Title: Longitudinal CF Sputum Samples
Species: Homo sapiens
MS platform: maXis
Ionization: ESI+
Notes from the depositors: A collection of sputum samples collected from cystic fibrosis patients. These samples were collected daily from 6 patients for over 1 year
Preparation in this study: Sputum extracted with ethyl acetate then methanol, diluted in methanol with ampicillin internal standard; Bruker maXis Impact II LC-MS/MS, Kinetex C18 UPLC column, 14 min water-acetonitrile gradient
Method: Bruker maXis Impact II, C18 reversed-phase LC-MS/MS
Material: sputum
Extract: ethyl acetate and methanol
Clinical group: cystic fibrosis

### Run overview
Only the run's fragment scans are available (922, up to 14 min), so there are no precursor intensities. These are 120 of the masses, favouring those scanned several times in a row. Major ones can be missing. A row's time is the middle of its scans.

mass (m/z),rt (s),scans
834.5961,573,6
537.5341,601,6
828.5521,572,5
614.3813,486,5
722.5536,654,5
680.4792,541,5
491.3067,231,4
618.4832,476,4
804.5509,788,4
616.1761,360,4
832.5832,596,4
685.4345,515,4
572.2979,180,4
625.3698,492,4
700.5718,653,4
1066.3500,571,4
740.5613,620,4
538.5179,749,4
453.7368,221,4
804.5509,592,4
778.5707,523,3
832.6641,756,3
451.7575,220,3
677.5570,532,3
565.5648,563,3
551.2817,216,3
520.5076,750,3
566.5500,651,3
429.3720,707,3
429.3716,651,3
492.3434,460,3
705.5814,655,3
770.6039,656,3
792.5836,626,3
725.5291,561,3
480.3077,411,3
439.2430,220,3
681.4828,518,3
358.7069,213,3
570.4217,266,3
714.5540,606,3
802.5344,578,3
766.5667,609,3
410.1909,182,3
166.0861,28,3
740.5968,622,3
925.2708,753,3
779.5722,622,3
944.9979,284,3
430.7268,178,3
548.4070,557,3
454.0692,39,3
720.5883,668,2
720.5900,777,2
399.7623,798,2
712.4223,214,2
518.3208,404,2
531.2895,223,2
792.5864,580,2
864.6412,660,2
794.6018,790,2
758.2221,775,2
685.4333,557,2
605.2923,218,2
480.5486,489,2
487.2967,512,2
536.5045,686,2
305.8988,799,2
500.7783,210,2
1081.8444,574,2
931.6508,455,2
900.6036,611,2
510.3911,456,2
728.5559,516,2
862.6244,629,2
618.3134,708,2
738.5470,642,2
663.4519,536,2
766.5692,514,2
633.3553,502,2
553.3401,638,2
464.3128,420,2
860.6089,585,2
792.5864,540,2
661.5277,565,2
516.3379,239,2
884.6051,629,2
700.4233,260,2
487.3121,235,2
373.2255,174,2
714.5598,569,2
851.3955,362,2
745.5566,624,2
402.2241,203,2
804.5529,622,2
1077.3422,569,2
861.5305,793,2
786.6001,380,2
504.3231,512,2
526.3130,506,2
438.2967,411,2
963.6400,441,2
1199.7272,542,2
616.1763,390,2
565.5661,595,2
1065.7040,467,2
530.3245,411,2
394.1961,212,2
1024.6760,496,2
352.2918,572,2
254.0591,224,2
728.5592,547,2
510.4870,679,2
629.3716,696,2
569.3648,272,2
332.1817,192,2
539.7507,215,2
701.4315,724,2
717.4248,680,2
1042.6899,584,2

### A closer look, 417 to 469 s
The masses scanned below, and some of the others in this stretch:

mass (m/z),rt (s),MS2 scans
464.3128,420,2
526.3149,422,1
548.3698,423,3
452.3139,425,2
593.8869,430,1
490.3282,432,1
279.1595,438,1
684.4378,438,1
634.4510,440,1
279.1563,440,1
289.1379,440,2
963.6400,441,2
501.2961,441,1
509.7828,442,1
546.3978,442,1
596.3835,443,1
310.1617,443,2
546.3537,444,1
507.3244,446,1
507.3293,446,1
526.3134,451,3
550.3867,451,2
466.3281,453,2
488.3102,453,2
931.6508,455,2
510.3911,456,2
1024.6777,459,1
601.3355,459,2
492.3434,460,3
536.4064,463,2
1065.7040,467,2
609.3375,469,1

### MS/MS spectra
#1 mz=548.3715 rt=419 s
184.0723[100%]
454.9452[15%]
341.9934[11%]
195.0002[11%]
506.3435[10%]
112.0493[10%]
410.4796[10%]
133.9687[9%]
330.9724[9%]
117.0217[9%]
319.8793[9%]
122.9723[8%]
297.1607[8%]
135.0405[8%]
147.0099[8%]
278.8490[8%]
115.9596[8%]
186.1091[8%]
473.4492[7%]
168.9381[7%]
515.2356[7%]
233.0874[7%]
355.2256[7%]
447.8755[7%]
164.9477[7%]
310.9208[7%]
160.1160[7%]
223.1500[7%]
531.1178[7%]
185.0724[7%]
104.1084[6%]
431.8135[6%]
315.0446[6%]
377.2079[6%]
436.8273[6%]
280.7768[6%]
Tentative composition C28H55NO7P+. Estimated probability 0.83. Class: Glycerophospholipids.
Peak formulas, by exact mass:
- 377.2079 C18H34O6P+ (loss of C10H21NO)
- 355.2256 C16H36O6P+ (loss of C12H19NO)

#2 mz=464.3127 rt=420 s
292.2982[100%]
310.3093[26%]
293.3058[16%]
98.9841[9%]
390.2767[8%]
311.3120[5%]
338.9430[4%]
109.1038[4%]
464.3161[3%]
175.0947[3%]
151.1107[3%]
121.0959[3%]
[M+H]+ of C23H46NO6P. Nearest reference: LPE O-18:2; the fit is partial. Class: ether lysophosphatidylethanolamine.
Peak formulas, by exact mass:
- 464.3161 precursor
- 390.2767 C20H41NO4P+ (loss of C3H6O2)
- 310.3093 C20H40NO+ (loss of C3H7O5P)
- 292.2982 C20H38N+ (loss of C3H9O6P)

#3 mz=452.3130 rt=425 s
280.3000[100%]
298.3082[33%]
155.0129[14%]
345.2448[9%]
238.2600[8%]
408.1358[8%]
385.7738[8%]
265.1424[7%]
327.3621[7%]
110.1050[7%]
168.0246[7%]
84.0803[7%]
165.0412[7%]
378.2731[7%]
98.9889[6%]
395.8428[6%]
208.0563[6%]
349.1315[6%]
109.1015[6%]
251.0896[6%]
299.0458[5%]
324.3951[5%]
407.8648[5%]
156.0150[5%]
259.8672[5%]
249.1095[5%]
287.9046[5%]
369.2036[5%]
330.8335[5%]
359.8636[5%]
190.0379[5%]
Likely the lipid LPE O-17:1 (C22H46NO6P, [M+H]+). Estimated probability 0.75.
Peak formulas, by exact mass:
- 378.2731 C19H41NO4P+ (loss of C3H6O2)
- 298.3082 C19H40NO+ (loss of C3H7O5P)
- 280.3000 C19H38N+ (loss of C3H9O6P)
- 109.1015 C8H13+
- 84.0803 C5H10N+

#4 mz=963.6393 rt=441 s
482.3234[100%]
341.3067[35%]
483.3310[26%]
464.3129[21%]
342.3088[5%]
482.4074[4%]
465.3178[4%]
Composition C46H97N2O14P2+; not identified further. Estimated probability 0.95. Class: Glycerophospholipids.

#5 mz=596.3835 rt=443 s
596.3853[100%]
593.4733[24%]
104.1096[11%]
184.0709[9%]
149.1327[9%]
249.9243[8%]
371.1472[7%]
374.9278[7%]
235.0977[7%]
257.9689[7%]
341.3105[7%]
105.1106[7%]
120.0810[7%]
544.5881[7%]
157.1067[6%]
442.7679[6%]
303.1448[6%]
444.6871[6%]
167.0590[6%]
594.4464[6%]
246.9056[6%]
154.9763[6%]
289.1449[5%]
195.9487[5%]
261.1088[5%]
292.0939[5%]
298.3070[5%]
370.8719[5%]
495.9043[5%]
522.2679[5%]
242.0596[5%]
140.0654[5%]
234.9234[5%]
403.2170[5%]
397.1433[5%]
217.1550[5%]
Small ions: 149.1327 C11H17+, 120.0810 C8H10N+. Often a marker: 120.0810 (phenylalanine immonium); isomers are possible.

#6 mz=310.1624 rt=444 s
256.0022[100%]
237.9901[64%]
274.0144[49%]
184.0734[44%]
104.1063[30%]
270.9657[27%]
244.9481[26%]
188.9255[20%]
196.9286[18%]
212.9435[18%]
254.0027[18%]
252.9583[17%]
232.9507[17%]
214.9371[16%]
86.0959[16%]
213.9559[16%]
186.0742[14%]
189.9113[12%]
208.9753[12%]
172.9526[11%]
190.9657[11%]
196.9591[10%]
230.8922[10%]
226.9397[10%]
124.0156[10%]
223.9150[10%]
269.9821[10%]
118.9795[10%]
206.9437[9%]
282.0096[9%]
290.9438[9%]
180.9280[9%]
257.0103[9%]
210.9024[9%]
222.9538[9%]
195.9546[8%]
Small ions: 104.1063 C5H14NO+, 86.0959 C5H12N+. Often a marker: 104.1063 (choline); isomers are possible.

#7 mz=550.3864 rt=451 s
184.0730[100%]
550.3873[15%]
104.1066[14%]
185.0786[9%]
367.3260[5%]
LPC 20:1, C28H56NO7P, [M+H]+; lysophosphatidylcholine by its class-specific fragments. Double-bond position and branching are not determined.
Peak formulas, by exact mass:
- 550.3873 precursor
- 104.1066 C5H14NO+

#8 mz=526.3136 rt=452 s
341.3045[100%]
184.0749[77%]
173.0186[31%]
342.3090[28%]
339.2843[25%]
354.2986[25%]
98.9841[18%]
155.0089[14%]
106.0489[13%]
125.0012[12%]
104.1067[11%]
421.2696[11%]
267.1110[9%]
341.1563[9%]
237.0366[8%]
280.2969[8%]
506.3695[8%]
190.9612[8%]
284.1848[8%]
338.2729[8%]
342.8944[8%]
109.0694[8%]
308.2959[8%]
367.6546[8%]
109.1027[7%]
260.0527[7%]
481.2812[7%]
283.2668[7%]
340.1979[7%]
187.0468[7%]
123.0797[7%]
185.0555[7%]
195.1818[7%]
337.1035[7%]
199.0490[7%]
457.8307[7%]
Likely the lipid LPS 18:0 (C24H48NO9P, [M+H]+). Estimated probability 0.72.
Peak formulas, by exact mass:
- 421.2696 C21H42O6P+ (loss of C3H7NO3)
- 354.2986 C21H40NO3+ (loss of C3H9O6P)
- 341.3045 C21H41O3+ (loss of C3H8NO6P)
- 308.2959 C20H38NO+
- 284.1848 C15H26NO4+
- 280.2969 C19H38N+
- 185.0555 C5H14O5P+
- 155.0089 C3H8O5P+
- 123.0797 C8H11O+
- 106.0489 C3H8NO3+
- 104.1067 C5H14NO+
- 98.9841 H4O4P+

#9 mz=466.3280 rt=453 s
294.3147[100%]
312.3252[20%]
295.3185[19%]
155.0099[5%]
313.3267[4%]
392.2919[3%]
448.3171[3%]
Composition C23H49NO6P+; not identified further. Estimated probability 1.00. Class: Glycerophospholipids.
Peak formulas, by exact mass:
- 312.3252 C20H42NO+ (loss of C3H7O5P)
- 294.3147 C20H40N+ (loss of C3H9O6P)
- 155.0099 C3H8O5P+

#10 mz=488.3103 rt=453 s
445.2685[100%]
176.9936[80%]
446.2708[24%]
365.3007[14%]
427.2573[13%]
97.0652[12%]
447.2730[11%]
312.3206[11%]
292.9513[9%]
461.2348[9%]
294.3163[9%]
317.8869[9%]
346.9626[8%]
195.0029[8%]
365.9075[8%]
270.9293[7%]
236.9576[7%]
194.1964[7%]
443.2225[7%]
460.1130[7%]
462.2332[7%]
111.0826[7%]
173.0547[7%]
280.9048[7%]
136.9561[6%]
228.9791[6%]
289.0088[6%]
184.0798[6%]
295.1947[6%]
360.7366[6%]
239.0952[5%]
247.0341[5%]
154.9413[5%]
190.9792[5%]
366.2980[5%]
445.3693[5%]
Likely the lipid LPE O-18:1 (C23H48NO6P, [M+Na]+). Estimated probability 0.75.
Peak formulas, by exact mass:
- 445.2685 C21H43NaO6P+ (loss of C2H5N)
- 427.2573 C21H41NaO5P+ (loss of C2H7NO)
- 365.3007 C21H42NaO3+ (loss of C2H6NO3P)
- 294.3163 C20H40N+ (loss of C3H8NaO6P)
- 195.0029 C3H9NaO6P+
- 97.0652 C6H9O+

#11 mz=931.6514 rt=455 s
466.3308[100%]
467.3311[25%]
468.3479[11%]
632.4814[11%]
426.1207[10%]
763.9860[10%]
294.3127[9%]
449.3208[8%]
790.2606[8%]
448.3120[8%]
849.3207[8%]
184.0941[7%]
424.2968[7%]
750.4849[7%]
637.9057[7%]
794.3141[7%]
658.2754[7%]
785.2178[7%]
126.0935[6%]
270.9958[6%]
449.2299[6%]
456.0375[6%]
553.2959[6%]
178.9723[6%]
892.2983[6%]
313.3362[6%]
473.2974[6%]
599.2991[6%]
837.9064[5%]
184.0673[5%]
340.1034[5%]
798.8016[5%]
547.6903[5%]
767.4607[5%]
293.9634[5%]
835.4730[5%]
Appears at about the same time as scan 10, and together they fit one molecule, C23H48NO6P, as [M+Na]+ there and [2M+H]+ here. Without that clue: Tentative composition C53H92N2O9P+. Estimated probability 0.75.
Peak formulas, by exact mass:
- 553.2959 C29H46O8P+
- 294.3127 C20H40N+
- 178.9723 C4H4O6P+

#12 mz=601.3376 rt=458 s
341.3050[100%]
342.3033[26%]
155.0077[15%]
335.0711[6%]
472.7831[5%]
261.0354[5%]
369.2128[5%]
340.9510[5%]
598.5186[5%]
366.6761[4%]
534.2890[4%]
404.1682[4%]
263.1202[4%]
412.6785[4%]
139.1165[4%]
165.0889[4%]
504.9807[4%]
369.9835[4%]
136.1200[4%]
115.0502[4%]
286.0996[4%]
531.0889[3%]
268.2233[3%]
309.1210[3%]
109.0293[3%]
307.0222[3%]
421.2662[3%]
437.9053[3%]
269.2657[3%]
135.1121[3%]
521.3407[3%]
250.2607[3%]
A weak lead: LPI 18:0, C27H53O12P, [M+H]+. Estimated probability 0.60.
Peak formulas, by exact mass:
- 369.2128 C16H33O9+
- 341.3050 C21H41O3+
- 335.0711 C9H20O11P+
- 261.0354 C6H14O9P+

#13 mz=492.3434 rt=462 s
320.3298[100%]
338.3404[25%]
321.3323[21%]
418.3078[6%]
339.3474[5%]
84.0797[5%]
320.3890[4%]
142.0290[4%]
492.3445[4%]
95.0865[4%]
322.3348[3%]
Likely the lipid LPE O-20:2 (C25H50NO6P, [M+H]+). Estimated probability 0.85.
Peak formulas, by exact mass:
- 492.3445 precursor
- 418.3078 C22H45NO4P+ (loss of C3H6O2)
- 338.3404 C22H44NO+ (loss of C3H7O5P)
- 320.3298 C22H42N+ (loss of C3H9O6P)
- 84.0797 C5H10N+

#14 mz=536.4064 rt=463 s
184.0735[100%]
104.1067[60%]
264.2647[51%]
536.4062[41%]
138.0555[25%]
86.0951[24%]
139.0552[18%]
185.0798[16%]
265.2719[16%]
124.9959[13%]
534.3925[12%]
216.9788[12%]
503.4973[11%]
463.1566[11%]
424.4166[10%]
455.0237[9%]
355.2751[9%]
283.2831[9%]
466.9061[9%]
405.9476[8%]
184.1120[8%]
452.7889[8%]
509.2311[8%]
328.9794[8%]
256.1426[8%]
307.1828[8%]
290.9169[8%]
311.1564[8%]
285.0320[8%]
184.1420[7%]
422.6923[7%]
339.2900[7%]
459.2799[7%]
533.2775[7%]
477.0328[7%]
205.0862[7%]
Tentative composition C28H59NO6P+. Estimated probability 0.57.
Peak formulas, by exact mass:
- 536.4062 precursor
- 424.4166 C27H54NO2+ (loss of CH5O4P)
- 339.2900 C21H39O3+
- 205.0862 C12H13O3+
- 184.1120 C13H14N+
- 139.0552 C11H7+
- 138.0555 C7H8NO2+
- 104.1067 C5H14NO+
- 86.0951 C5H12N+

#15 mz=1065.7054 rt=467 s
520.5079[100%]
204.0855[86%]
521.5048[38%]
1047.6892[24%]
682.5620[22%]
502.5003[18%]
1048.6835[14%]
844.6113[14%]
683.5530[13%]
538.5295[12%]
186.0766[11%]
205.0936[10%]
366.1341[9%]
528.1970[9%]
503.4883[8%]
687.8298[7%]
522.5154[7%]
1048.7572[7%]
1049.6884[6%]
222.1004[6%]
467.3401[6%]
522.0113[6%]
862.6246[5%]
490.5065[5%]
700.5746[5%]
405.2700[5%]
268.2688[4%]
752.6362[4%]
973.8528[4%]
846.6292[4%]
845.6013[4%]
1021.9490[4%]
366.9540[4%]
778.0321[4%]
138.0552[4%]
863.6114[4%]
Ion C54H101N2O18+, likely [M+H]+ of C54H100N2O18; structure open. Estimated probability 0.75. Class: Sphingolipids.
Chance of each structure for C54H100N2O18 [M+H]+:
- GA2 d18:1/16:0, CCCCCCCCCCCCCC=CC(O)C(COC1OC(CO)C(OC2OC(CO)C(OC3OC(CO)C(O)C(O)C3NC(C)=O)C(O)C2O)C(O)C1O)NC(=O)CCCCCCCCCCCCCCC 0.15
- CCCCCCCCCCCCCC=CC(O)C(COC1OC(CO)C(OC2OC(CO)C(O)C(OC3OC(CO)C(O)C(O)C3NC(C)=O)C2O)C(O)C1O)NC(=O)CCCCCCCCCCCCCCC 0.11
- GA2 d20:1/14:0, CCCCCCCCCCCCCCCC=CC(O)C(COC1OC(CO)C(OC2OC(CO)C(OC3OC(CO)C(O)C(O)C3NC(C)=O)C(O)C2O)C(O)C1O)NC(=O)CCCCCCCCCCCCC 0.08
- GA2 d20:0/14:1, CCCCC=CCCCCCCCC(=O)NC(COC1OC(CO)C(OC2OC(CO)C(OC3OC(CO)C(O)C(O)C3NC(C)=O)C(O)C2O)C(O)C1O)C(O)CCCCCCCCCCCCCCCCC 0.07
- GA2 d18:0/16:1, CCCCCCC=CCCCCCCCC(=O)NC(COC1OC(CO)C(OC2OC(CO)C(OC3OC(CO)C(O)C(O)C3NC(C)=O)C(O)C2O)C(O)C1O)C(O)CCCCCCCCCCCCCCC 0.06
- not listed 0.53
Peak formulas, by exact mass:
- 1048.6835 C54H98NO18+ (loss of NH3)
- 1047.6892 C54H99N2O17+ (loss of H2O)
- 862.6246 C46H88NO13+
- 846.6292 C46H88NO12+
- 844.6113 C46H86NO12+
- 752.6362 C45H86NO7+
- 700.5746 C40H78NO8+
- 683.5530 C39H75N2O7+
- 682.5620 C40H76NO7+
- 503.4883 C33H63N2O+
- 502.5003 C34H64NO+
- 467.3401 C33H43N2+
- 366.1341 C21H20NO5+
- 204.0855 C8H14NO5+
- 186.0766 C8H12NO4+

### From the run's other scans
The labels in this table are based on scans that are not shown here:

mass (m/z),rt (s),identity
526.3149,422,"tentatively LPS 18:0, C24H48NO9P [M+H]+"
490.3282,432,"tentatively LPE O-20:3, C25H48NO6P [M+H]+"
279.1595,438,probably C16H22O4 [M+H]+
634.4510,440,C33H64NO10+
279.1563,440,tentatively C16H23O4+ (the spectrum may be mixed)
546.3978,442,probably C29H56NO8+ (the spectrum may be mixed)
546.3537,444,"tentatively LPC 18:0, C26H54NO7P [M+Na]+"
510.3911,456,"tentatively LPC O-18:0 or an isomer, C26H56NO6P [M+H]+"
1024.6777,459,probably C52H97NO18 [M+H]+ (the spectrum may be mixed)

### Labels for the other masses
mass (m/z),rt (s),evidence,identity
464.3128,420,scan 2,"tentatively LPE O-18:2 or an isomer, C23H46NO6P [M+H]+"
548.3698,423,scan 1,tentatively C28H55NO7P+
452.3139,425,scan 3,"likely LPE O-17:1, C22H46NO6P [M+H]+"
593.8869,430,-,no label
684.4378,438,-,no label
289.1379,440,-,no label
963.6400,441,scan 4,C46H97N2O14P2+
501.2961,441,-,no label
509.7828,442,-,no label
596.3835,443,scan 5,no label
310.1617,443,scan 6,no label
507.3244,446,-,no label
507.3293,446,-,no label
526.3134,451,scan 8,"likely LPS 18:0, C24H48NO9P [M+H]+"
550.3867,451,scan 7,"LPC 20:1, C28H56NO7P [M+H]+"
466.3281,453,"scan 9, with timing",probably [M+H]+ of the molecule that gives 488.3102 (likely LPE O-18:1)
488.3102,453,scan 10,"likely LPE O-18:1, C23H48NO6P [M+Na]+"
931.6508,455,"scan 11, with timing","tentatively C53H92N2O9P+, though it may just be [2M+H]+ of the molecule that gives 488.3102 (likely LPE O-18:1)"
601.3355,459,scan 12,"tentatively LPI 18:0, C27H53O12P [M+H]+"
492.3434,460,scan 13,"likely LPE O-20:2, C25H50NO6P [M+H]+"
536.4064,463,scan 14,tentatively C28H59NO6P+
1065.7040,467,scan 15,probably C54H100N2O18 [M+H]+
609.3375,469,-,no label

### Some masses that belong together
- At 453 s, 2 masses probably come from one molecule, likely LPE O-18:1 (C23H48NO6P): 488.3102 [M+Na]+ and 466.3281 [M+H]+.